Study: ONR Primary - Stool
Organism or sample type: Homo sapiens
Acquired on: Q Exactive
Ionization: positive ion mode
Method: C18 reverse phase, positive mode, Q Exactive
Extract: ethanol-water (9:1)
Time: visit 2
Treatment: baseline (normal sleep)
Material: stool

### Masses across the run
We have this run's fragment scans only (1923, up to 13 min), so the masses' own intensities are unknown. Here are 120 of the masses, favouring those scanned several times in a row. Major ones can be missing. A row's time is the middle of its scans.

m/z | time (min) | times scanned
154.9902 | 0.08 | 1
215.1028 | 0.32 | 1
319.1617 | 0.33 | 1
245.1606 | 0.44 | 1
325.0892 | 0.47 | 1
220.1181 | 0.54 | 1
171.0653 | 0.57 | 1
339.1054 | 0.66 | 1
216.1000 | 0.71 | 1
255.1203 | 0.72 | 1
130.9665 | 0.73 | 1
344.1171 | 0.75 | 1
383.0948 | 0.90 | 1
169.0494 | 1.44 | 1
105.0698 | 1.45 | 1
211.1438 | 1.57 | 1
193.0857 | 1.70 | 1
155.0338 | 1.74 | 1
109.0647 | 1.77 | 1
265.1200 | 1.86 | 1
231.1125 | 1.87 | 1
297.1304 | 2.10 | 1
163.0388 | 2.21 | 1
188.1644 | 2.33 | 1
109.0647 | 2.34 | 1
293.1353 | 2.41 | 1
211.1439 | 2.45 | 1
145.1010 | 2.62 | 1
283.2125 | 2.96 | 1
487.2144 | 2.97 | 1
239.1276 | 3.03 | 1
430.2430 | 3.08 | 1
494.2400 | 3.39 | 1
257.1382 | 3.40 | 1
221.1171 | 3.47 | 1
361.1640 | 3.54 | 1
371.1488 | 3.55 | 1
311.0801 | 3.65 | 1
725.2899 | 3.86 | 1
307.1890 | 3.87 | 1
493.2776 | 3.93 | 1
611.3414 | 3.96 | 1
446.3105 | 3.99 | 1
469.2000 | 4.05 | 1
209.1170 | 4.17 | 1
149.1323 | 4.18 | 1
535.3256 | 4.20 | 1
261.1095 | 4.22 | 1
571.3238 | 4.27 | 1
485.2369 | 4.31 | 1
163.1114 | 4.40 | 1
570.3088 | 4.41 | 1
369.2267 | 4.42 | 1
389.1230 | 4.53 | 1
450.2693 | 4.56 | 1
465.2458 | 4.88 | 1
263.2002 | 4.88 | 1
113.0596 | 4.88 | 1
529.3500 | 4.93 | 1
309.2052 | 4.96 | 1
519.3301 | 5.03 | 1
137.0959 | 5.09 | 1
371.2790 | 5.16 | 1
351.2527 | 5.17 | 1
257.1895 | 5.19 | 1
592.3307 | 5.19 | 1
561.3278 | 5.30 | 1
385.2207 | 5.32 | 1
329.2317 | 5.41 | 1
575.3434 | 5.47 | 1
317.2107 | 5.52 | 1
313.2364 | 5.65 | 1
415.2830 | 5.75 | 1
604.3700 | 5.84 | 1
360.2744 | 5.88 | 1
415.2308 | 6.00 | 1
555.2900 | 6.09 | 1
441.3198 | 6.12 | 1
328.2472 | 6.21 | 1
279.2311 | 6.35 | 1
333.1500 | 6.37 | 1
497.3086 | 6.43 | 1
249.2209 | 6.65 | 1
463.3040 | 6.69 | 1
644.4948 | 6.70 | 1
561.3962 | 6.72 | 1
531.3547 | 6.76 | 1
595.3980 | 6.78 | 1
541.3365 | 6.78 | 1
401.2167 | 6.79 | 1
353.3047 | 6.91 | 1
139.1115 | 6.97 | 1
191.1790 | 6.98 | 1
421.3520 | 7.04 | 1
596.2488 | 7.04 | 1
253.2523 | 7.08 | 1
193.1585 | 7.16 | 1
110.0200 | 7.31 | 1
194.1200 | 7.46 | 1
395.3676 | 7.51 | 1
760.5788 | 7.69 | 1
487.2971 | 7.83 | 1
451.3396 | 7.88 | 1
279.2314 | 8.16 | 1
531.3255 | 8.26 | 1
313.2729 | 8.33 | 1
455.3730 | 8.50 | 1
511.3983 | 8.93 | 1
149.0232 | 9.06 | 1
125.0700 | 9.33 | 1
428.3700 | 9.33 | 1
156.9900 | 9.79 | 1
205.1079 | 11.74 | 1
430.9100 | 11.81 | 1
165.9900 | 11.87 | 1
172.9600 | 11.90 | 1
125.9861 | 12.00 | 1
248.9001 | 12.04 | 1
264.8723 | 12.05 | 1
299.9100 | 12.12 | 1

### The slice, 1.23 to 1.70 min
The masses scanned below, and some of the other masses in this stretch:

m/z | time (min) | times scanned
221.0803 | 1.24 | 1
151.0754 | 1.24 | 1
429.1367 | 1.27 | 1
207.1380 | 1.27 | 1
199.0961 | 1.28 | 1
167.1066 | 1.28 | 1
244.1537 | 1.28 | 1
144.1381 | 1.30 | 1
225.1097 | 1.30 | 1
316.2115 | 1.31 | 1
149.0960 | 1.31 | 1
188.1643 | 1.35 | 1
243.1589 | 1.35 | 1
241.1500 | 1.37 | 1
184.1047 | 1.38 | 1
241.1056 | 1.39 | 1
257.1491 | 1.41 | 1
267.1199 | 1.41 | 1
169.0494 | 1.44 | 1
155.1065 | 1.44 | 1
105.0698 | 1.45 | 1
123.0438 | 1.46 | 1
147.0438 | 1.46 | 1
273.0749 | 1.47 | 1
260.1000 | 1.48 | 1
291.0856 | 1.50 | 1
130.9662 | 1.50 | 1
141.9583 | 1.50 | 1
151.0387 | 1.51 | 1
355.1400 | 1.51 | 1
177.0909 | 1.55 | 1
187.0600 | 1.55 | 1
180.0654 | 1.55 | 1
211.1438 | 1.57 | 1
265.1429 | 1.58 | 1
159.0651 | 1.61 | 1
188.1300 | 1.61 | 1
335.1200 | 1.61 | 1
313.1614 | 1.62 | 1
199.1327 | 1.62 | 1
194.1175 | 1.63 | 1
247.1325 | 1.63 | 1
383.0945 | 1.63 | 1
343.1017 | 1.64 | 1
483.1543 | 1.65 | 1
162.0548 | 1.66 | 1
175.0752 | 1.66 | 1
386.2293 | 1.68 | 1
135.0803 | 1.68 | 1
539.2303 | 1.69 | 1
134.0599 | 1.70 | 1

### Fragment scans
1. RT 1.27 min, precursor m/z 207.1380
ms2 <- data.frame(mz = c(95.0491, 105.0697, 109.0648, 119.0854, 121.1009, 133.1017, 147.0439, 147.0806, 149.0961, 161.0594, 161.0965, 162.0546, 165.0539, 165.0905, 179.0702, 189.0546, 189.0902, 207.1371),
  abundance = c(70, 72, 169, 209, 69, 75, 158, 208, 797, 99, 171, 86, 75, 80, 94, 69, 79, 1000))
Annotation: C13H19O2+; most likely C13H18O2 as [M+H]+. No structure assigned.
Assigned peaks: 95.0491 = C6H7O+ loss of C7H12O | 105.0697 = C8H9+ loss of C5H10O2 | 109.0648 = C7H9O+ loss of C6H10O | 119.0854 = C9H11+ loss of C4H8O2 | 133.1017 = C10H13+ loss of C3H6O2 | 147.0806 = C10H11O+ loss of C3H8O | 149.0961 = C10H13O+ loss of C3H6O | 161.0965 = C11H13O+ loss of C2H6O | 165.0905 = C10H13O2+ loss of C3H6 | 207.1371 = C13H19O2+ (precursor)

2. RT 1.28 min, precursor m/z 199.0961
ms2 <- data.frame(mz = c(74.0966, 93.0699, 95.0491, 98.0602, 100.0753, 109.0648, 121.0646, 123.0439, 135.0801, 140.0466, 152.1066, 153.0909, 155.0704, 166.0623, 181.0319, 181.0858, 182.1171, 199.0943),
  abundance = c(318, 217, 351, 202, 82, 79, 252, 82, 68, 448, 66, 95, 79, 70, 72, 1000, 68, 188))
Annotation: C10H15O4+; most likely C10H14O4 as [M+H]+. No structure assigned. Likely class: Phenols. This scan alone may not settle the call.
Assigned peaks: 93.0699 = C7H9+ loss of C3H6O4 | 95.0491 = C6H7O+ loss of C4H8O3 | 109.0648 = C7H9O+ loss of C3H6O3 | 121.0646 = C8H9O+ loss of C2H6O3 | 123.0439 = C7H7O2+ loss of C3H8O2 | 135.0801 = C9H11O+ loss of CH2O2 + H2O | 140.0466 = C7H8O3+• | 153.0909 = C9H13O2+ loss of CH2O2 | 155.0704 = C8H11O3+ loss of C2H4O | 181.0858 = C10H13O3+ loss of H2O | 199.0943 = C10H15O4+ (precursor)

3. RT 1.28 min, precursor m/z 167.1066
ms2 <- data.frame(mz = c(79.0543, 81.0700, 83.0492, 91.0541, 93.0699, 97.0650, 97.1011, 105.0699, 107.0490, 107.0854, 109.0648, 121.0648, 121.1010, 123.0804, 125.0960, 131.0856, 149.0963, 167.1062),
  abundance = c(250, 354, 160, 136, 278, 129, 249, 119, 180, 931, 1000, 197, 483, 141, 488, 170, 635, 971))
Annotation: Ion formula C10H15O2+; adduct and structure open.
Assigned peaks: 79.0543 = C6H7+ loss of C4H8O2 | 81.0700 = C6H9+ loss of C4H6O2 | 83.0492 = C5H7O+ loss of C5H8O | 91.0541 = C7H7+ loss of C3H8O2 | 93.0699 = C7H9+ loss of C3H6O2 | 97.0650 = C6H9O+ loss of C4H6O | 97.1011 = C7H13+ loss of C3H2O2 | 105.0699 = C8H9+ loss of C2H6O2 | 107.0490 = C7H7O+ loss of C3H8O | 107.0854 = C8H11+ loss of C2H4O2 | 109.0648 = C7H9O+ loss of C3H6O | 121.0648 = C8H9O+ loss of C2H6O | 123.0804 = C8H11O+ loss of C2H4O | 125.0960 = C8H13O+ loss of C2H2O | 131.0856 = C10H11+ loss of 2 H2O | 149.0963 = C10H13O+ loss of H2O | 167.1062 = C10H15O2+ (precursor)

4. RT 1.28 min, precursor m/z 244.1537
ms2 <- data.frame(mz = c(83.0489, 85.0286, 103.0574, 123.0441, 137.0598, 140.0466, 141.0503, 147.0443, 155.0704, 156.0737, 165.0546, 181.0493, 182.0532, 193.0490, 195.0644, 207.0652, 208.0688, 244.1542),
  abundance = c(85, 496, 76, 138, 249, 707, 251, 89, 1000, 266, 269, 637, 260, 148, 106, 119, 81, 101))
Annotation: C12H22NO4+; most likely C12H18O4 as [M+NH4]+. No structure assigned.
Assigned peaks: 83.0489 = C5H7O+ loss of C7H15NO3 | 85.0286 = C4H5O2+ loss of C8H17NO2 | 123.0441 = C7H7O2+ | 140.0466 = C7H8O3+• | 155.0704 = C8H11O3+ loss of C4H11NO | 244.1542 = C12H22NO4+ (precursor)

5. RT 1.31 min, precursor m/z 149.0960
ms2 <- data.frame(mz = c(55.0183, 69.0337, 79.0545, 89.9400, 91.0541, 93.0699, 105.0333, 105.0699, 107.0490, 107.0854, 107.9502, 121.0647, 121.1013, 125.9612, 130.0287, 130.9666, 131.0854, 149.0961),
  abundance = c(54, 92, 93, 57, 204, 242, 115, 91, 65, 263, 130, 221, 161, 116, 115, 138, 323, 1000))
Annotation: Ion formula C10H13O+; adduct and structure open.
Assigned peaks: 55.0183 = C3H3O+ loss of C7H10 | 69.0337 = C4H5O+ loss of C6H8 | 79.0545 = C6H7+ loss of C4H6O | 91.0541 = C7H7+ loss of C3H6O | 93.0699 = C7H9+ loss of C3H4O | 105.0333 = C7H5O+ loss of C3H8 | 105.0699 = C8H9+ loss of C2H4O | 107.0490 = C7H7O+ loss of C3H6 | 107.0854 = C8H11+ loss of C2H2O | 121.0647 = C8H9O+ loss of C2H4 | 131.0854 = C10H11+ loss of H2O | 149.0961 = C10H13O+ (precursor)

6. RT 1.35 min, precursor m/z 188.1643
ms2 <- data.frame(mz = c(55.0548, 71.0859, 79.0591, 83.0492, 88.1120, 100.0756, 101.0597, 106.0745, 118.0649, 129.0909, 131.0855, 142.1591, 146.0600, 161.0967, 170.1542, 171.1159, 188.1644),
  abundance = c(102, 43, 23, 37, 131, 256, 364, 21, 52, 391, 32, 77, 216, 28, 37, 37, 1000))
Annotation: C10H22NO2+; most likely C10H21NO2 as [M+H]+. No structure assigned.
Assigned peaks: 55.0548 = C4H7+ loss of C6H15NO2 | 71.0859 = C5H11+ loss of C5H11NO2 | 83.0492 = C5H7O+ | 88.1120 = C5H14N+ loss of C5H8O2 | 100.0756 = C5H10NO+ loss of C5H12O | 101.0597 = C5H9O2+ loss of C5H13N | 129.0909 = C7H13O2+ loss of C3H9N | 142.1591 = C9H20N+ loss of CH2O2 | 170.1542 = C10H20NO+ loss of H2O | 188.1644 = C10H22NO2+ (precursor)

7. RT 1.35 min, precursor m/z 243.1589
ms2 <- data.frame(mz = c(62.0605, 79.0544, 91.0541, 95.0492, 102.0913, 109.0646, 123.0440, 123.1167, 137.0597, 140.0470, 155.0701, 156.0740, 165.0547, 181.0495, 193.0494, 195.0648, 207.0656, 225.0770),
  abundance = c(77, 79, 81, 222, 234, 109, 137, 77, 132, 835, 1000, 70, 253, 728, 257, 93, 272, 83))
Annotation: Ion formula probably C13H23O4+.
Assigned peaks: 79.0544 = C6H7+ loss of C7H16O4 | 91.0541 = C7H7+ | 95.0492 = C6H7O+ loss of C7H16O3 | 109.0646 = C7H9O+ loss of C6H14O3 | 123.0440 = C7H7O2+ | 123.1167 = C9H15+ loss of C4H8O4 | 140.0470 = C7H8O3+• | 155.0701 = C8H11O3+ loss of C5H12O

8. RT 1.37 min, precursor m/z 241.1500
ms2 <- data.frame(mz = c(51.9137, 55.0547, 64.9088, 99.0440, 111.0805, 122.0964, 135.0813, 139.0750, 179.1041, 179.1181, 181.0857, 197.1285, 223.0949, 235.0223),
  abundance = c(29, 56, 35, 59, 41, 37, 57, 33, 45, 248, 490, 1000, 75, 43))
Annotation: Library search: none. No confident formula.

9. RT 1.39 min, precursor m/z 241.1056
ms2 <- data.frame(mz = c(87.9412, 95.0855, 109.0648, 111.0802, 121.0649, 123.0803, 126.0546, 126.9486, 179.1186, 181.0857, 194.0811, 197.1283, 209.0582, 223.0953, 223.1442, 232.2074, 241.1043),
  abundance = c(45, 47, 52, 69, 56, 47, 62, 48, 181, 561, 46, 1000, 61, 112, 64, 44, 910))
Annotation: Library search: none. No confident formula. Losses from the precursor: H2O to 223.0953, C2H4O2 to 181.0857. Fragments with one fitting formula: 121.0649 C8H9O+, 111.0802 C7H11O+, 109.0648 C7H9O+.

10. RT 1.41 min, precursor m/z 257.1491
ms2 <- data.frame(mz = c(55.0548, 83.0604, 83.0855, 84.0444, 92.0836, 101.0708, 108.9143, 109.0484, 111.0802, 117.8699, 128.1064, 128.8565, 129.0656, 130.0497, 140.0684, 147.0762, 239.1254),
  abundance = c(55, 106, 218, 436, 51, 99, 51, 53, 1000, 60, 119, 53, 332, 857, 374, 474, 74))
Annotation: C12H21N2O4+; most likely C12H20N2O4 as [M+H]+. No structure assigned. Likely class: Carboxylic acids and derivatives.
Possible structures for C12H20N2O4 [M+H]+ (probability): N(2)-[(2E)-3-methylhex-2-enoyl]-glutamine, CCCC(C)=CC(=O)NC(CCC(N)=O)C(=O)O (0.17) | 5-amino-2-(hept-2-enoylamino)-5-oxopentanoic acid, CCCCC=CC(=O)NC(CCC(N)=O)C(=O)O (in silico) (0.06) | none of these (0.77)
Assigned peaks: 55.0548 = C4H7+ | 83.0604 = C4H7N2+ loss of C8H14O4 | 83.0855 = C6H11+ loss of C6H10N2O4 | 84.0444 = C4H6NO+ loss of C8H15NO3 | 101.0708 = C4H9N2O+ loss of C8H12O3 | 111.0802 = C7H11O+ loss of C5H10N2O3 | 128.1064 = C7H14NO+ loss of C5H7NO3 | 129.0656 = C5H9N2O2+ loss of C7H12O2 | 130.0497 = C5H8NO3+ loss of C7H13NO | 147.0762 = C5H11N2O3+ loss of C7H10O

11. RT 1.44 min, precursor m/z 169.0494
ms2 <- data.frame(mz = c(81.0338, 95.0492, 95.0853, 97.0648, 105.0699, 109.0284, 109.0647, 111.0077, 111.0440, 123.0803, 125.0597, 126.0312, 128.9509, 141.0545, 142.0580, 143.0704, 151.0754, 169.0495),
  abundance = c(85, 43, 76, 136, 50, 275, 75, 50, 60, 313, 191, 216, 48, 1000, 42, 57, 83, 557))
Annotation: C8H9O4+; most likely C8H8O4 as [M+H]+. No structure assigned.
Possible structures for C8H8O4 [M+H]+ (probability): 2,6-Dimethoxyquinone, COC1=CC(=O)C=C(OC)C1=O (0.18) | 2,5-Dimethoxy-1,4-benzoquinone, COC1=CC(=O)C(OC)=CC1=O (0.14) | 4,5-dimethoxycyclohexa-3,5-diene-1,2-dione, COC1=CC(=O)C(=O)C=C1OC (0.05) | 3,5-dimethoxycyclohexa-3,5-diene-1,2-dione, COC1=CC(=O)C(=O)C(OC)=C1 (0.04) | none of these (0.59)
Assigned peaks: 81.0338 = C5H5O+ loss of C3H4O3 | 95.0492 = C6H7O+ loss of C2H2O3 | 97.0648 = C6H9O+ loss of C2O3 | 109.0284 = C6H5O2+ loss of C2H4O2 | 111.0077 = C5H3O3+ loss of C3H6O | 111.0440 = C6H7O2+ loss of C2H2O2 | 125.0597 = C7H9O2+ loss of CO2 | 126.0312 = C6H6O3+• | 141.0545 = C7H9O3+ loss of CO | 169.0495 = C8H9O4+ (precursor)

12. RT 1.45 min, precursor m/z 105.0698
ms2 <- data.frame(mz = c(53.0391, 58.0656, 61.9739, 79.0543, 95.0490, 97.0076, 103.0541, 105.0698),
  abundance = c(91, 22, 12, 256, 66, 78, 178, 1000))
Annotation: Ion formula C8H9+; adduct and structure open. Possibly formed in the source.
Assigned peaks: 53.0391 = C4H5+ loss of C4H4 | 79.0543 = C6H7+ loss of C2H2 | 105.0698 = C8H9+ (precursor)

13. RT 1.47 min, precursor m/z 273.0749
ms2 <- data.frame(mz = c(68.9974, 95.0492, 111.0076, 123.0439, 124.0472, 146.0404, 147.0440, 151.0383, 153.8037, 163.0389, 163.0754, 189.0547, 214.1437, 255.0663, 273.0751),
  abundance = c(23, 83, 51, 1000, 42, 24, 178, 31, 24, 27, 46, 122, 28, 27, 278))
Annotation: Ion formula C15H13O5+; adduct and structure open.
Assigned peaks: 95.0492 = C6H7O+ loss of C9H6O4 | 111.0076 = C5H3O3+ loss of C10H10O2 | 123.0439 = C7H7O2+ loss of C8H6O3 | 147.0440 = C9H7O2+ loss of C6H6O3 | 189.0547 = C11H9O3+ loss of C4H4O2 | 273.0751 = C15H13O5+ (precursor)

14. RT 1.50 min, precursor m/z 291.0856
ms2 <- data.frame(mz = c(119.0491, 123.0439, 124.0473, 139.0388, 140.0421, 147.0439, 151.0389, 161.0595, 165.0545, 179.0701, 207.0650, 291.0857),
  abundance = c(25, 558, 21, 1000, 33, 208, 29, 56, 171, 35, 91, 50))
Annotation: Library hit: epicatechin; C15H14O6; [M+H]+; Oc1cc(O)c2c(c1)OC(c1ccc(O)c(O)c1)C(O)C2. Could also be 3`,4,4`,5,7-Pentahydroxyflavan (Oc1cc(O)c2c(c1)OC(c1ccc(O)c(O)c1)CC2O). Compound class: Phenylpropanoids and polyketides > Flavonoids.
Assigned peaks: 119.0491 = C8H7O+ loss of C7H8O5 | 123.0439 = C7H7O2+ loss of C8H8O4 | 139.0388 = C7H7O3+ loss of C8H8O3 | 147.0439 = C9H7O2+ loss of C6H8O4 | 151.0389 = C8H7O3+ loss of C7H8O3 | 161.0595 = C10H9O2+ loss of C5H6O4 | 165.0545 = C9H9O3+ loss of C6H6O3 | 179.0701 = C10H11O3+ loss of C5H4O3 | 207.0650 = C11H11O4+ loss of C4H4O2 | 291.0857 = C15H15O6+ (precursor)

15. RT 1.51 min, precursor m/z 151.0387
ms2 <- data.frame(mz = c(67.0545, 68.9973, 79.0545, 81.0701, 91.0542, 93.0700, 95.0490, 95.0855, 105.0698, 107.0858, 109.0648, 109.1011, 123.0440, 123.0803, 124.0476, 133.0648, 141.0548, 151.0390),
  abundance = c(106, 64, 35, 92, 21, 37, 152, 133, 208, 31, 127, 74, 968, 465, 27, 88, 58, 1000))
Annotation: Elutes with scan 11, and the two masses fit one molecule, C8H8O4, as [M+H]+ there and [M+H-H2O]+ here. The ion is then C8H7O3+.
Possible structures (probability): 2,6-bis(hydroxymethyl)cyclohexa-2,5-diene-1,4-dione, O=C1C=C(CO)C(=O)C(CO)=C1 as [M+H-H2O]+ (0.07) | 4-methyl-3,6-dioxocyclohexa-1,4-diene-1-carbaldehyde, CC1=CC(=O)C(C=O)=CC1=O as [M+H]+ (0.04) | 3,5-dihydroxy-4,6-dimethylcyclohexa-3,5-diene-1,2-dione, CC1=C(O)C(=O)C(=O)C(C)=C1O as [M+H-H2O]+ (0.03) | none of these (0.86)
Assigned peaks: 67.0545 = C5H7+ loss of C3O3 | 68.9973 = C3HO2+ loss of C5H6O | 95.0490 = C6H7O+ loss of C2O2 | 123.0440 = C7H7O2+ loss of CO | 151.0390 = C8H7O3+ (precursor)

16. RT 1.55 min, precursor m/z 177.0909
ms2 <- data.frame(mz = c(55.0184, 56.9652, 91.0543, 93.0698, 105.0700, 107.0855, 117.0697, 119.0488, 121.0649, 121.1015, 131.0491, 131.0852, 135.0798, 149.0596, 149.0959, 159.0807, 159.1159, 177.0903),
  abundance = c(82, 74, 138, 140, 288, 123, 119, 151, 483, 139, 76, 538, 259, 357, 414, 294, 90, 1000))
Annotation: Ion formula C11H13O2+; adduct and structure open.
Assigned peaks: 55.0184 = C3H3O+ loss of C8H10O | 91.0543 = C7H7+ loss of C4H6O2 | 93.0698 = C7H9+ loss of C4H4O2 | 105.0700 = C8H9+ loss of C3H4O2 | 107.0855 = C8H11+ loss of C3H2O2 | 117.0697 = C9H9+ loss of C2H4O2 | 119.0488 = C8H7O+ loss of C3H6O | 121.0649 = C8H9O+ loss of C3H4O | 131.0491 = C9H7O+ loss of C2H6O | 131.0852 = C10H11+ loss of CH2O2 | 135.0798 = C9H11O+ loss of C2H2O | 149.0596 = C9H9O2+ loss of C2H4 | 149.0959 = C10H13O+ loss of CO | 159.0807 = C11H11O+ loss of H2O | 177.0903 = C11H13O2+ (precursor)

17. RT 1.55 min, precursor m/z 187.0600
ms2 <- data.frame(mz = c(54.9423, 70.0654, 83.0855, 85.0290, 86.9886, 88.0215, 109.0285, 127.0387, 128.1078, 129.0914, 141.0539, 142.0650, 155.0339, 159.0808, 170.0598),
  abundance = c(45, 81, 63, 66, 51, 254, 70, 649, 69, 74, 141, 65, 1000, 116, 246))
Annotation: C8H11O5+; most likely C8H10O5 as [M+H]+. No structure assigned.
Possible structures for C8H10O5 [M+H]+ (probability): dimethyl (2Z,4E)-2-hydroxyhexa-2,4-dienedioate, COC(=O)C=CC=C(O)C(=O)OC (0.05) | 4R-Talactone B, COC(=O)CC1=C(O)C(=O)OC1C (0.05) | none of these (0.90)
Assigned peaks: 85.0290 = C4H5O2+ loss of C4H6O3 | 109.0285 = C6H5O2+ loss of C2H6O3 | 127.0387 = C6H7O3+ loss of C2H4O2 | 141.0539 = C7H9O3+ loss of CH2O2 | 155.0339 = C7H7O4+ loss of CH4O

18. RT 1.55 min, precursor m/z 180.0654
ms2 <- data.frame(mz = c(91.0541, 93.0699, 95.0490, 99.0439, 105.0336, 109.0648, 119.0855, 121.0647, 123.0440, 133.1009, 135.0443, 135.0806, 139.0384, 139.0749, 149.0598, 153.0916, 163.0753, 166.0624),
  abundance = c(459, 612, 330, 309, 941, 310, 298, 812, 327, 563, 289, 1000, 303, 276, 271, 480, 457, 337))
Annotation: Ion formula probably C9H10NO3+.
Assigned peaks: 91.0541 = C7H7+ loss of C2H3NO3 | 93.0699 = C7H9+ loss of C2HNO3 | 95.0490 = C6H7O+ loss of C3H3NO2 | 99.0439 = C5H7O2+ loss of C4H3NO | 105.0336 = C7H5O+ loss of C2H5NO2 | 109.0648 = C7H9O+ loss of C2HNO2 | 121.0647 = C8H9O+ loss of CHNO2 | 123.0440 = C7H7O2+ loss of C2H3NO | 135.0443 = C8H7O2+ loss of CH3NO | 139.0384 = C7H7O3+ loss of C2H3N

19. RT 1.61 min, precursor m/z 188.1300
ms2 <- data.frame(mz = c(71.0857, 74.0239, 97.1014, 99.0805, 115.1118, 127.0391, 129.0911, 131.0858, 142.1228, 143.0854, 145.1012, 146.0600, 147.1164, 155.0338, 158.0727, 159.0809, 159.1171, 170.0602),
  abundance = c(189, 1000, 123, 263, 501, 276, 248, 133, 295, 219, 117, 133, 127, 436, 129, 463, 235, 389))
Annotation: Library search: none. No confident formula. Fragments with one fitting formula: 159.1171 C12H15+, 147.1164 C11H15+, 145.1012 C11H13+, 143.0854 C11H11+, 142.1228 C8H16NO+, 131.0858 C10H11+, 129.0911 C7H13O2+, 115.1118 C7H15O+, 99.0805 C6H11O+, 97.1014 C7H13+, 74.0239 C2H4NO2+, 71.0857 C5H11+.

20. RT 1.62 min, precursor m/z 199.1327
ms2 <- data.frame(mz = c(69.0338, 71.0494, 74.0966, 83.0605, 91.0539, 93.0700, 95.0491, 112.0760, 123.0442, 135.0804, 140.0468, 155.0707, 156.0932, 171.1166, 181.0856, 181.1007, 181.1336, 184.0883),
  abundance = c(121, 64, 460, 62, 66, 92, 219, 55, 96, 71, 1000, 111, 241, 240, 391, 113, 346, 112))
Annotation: Ion formula probably C11H19O3+.

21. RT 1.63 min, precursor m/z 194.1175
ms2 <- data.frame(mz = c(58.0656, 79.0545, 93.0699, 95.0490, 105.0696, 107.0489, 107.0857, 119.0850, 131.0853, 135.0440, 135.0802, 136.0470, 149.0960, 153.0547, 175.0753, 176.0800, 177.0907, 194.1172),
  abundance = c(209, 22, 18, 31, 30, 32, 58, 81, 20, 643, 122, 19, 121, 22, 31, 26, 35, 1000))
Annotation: Ion formula C11H16NO2+; adduct and structure open.
Assigned peaks: 95.0490 = C6H7O+ loss of C5H9NO | 105.0696 = C8H9+ loss of C3H7NO2 | 107.0489 = C7H7O+ loss of C4H9NO | 107.0857 = C8H11+ loss of C3H5NO2 | 119.0850 = C9H11+ loss of C2H5NO2 | 135.0440 = C8H7O2+ loss of C3H9N | 135.0802 = C9H11O+ loss of C2H5NO | 149.0960 = C10H13O+ loss of CH3NO | 177.0907 = C11H13O2+ loss of NH3 | 194.1172 = C11H16NO2+ (precursor)

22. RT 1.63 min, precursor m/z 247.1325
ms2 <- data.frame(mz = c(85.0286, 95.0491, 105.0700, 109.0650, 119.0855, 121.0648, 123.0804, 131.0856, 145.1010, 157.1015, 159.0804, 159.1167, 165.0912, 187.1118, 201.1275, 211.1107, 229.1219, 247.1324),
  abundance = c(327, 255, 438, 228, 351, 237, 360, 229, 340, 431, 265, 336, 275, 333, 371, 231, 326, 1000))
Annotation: Ion formula C15H19O3+; adduct and structure open. Likely class: Prenol lipids.
Assigned peaks: 85.0286 = C4H5O2+ loss of C11H14O | 95.0491 = C6H7O+ loss of C9H12O2 | 105.0700 = C8H9+ loss of C7H10O3 | 109.0650 = C7H9O+ loss of C8H10O2 | 119.0855 = C9H11+ loss of C6H8O3 | 121.0648 = C8H9O+ loss of C7H10O2 | 123.0804 = C8H11O+ loss of C7H8O2 | 131.0856 = C10H11+ loss of C5H8O3 | 145.1010 = C11H13+ loss of C4H6O3 | 157.1015 = C12H13+ loss of C3H6O3 | 159.0804 = C11H11O+ loss of C4H8O2 | 159.1167 = C12H15+ loss of C3H4O3 | 165.0912 = C10H13O2+ loss of C5H6O | 187.1118 = C13H15O+ loss of C2H4O2 | 201.1275 = C14H17O+ loss of CH2O2 | 211.1107 = C15H15O+ loss of 2 H2O | 229.1219 = C15H17O2+ loss of H2O | 247.1324 = C15H19O3+ (precursor)

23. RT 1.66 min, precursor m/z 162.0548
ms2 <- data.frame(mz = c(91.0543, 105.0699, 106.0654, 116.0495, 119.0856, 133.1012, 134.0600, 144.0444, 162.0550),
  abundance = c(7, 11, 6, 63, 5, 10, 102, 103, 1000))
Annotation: C9H8NO2+; most likely C9H7NO2 as [M+H]+. No structure assigned.
Possible structures for C9H7NO2 [M+H]+ (probability): 3-hydroxy-1H-quinolin-2-one, O=c1[nH]c2ccccc2cc1O (0.12) | 2,8-Quinolinediol, O=c1ccc2cccc(O)c2[nH]1 (0.07) | quinoline-2,6-diol, Oc1ccc2nc(O)ccc2c1 (0.06) | 2,4-Quinolinediol, Oc1cc(O)c2ccccc2n1 (0.05) | none of these (0.70)
Assigned peaks: 91.0543 = C7H7+ loss of C2HNO2 | 106.0654 = C7H8N+ loss of C2O2 | 116.0495 = C8H6N+ loss of CH2O2 | 134.0600 = C8H8NO+ loss of CO | 144.0444 = C9H6NO+ loss of H2O | 162.0550 = C9H8NO2+ (precursor)

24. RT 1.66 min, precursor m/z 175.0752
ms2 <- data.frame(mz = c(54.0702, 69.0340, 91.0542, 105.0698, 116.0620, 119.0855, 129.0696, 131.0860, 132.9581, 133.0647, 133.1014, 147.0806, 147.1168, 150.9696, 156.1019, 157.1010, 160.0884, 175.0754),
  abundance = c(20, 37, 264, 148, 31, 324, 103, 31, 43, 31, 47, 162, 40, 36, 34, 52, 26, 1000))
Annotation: Ion formula C11H11O2+; adduct and structure open. Likely class: Coumarins and derivatives.
Assigned peaks: 69.0340 = C4H5O+ loss of C7H6O | 91.0542 = C7H7+ loss of C4H4O2 | 105.0698 = C8H9+ loss of C3H2O2 | 119.0855 = C9H11+ loss of C2O2 | 129.0696 = C10H9+ loss of CH2O2 | 131.0860 = C10H11+ loss of CO2 | 133.0647 = C9H9O+ loss of C2H2O | 147.0806 = C10H11O+ loss of CO | 175.0754 = C11H11O2+ (precursor)

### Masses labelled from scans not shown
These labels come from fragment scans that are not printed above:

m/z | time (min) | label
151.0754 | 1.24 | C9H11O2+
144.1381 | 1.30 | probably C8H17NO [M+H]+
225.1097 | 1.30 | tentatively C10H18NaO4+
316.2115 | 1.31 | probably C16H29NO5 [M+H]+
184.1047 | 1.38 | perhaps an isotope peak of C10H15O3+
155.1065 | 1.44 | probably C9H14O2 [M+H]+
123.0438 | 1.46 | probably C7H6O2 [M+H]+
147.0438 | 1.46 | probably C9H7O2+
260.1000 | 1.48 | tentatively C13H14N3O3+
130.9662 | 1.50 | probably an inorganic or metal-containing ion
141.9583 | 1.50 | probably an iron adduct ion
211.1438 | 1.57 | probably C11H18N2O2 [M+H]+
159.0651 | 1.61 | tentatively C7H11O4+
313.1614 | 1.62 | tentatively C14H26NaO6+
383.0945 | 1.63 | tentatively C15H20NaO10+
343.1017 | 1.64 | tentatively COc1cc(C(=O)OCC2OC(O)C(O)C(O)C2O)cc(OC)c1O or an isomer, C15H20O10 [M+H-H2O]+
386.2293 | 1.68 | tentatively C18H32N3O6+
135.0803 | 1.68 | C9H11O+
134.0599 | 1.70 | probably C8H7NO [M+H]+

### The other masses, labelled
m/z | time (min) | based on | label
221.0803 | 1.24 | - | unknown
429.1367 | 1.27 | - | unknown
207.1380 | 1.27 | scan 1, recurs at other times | probably C13H18O2 [M+H]+ (perhaps background, or a peak's tail)
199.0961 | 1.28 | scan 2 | probably C10H14O4 [M+H]+
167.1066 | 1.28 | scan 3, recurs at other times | C10H15O2+ (perhaps background, or a peak's tail)
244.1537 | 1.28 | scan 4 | probably C12H18O4 [M+NH4]+
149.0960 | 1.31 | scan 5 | C10H13O+
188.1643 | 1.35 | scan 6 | probably C10H21NO2 [M+H]+
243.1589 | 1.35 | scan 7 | tentatively C13H23O4+
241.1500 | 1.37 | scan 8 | unknown
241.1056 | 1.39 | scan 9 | unknown
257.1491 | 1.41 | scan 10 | probably C12H20N2O4 [M+H]+
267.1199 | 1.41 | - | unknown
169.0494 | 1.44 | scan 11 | probably C8H8O4 [M+H]+
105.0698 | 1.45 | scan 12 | C8H9+
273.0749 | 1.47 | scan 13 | C15H13O5+
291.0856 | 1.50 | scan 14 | putatively epicatechin or an isomer, C15H14O6 [M+H]+
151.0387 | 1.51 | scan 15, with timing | probably [M+H-H2O]+ of the molecule that gives 169.0494 (C8H8O4)
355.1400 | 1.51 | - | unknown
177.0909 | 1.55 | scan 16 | C11H13O2+
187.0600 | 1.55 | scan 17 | probably C8H10O5 [M+H]+
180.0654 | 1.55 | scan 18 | tentatively C9H10NO3+
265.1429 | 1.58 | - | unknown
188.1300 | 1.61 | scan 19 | unknown
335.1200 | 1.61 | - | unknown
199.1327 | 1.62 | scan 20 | tentatively C11H19O3+
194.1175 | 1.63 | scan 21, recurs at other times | C11H16NO2+ (perhaps background, or a peak's tail)
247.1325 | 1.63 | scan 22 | C15H19O3+
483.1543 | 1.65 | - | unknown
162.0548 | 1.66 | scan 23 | probably C9H7NO2 [M+H]+
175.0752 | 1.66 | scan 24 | C11H11O2+
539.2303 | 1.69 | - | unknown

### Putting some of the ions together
- At 1.44 min, 2 masses probably come from one molecule, C8H8O4: 169.0494 [M+H]+ and 151.0387 [M+H-H2O]+.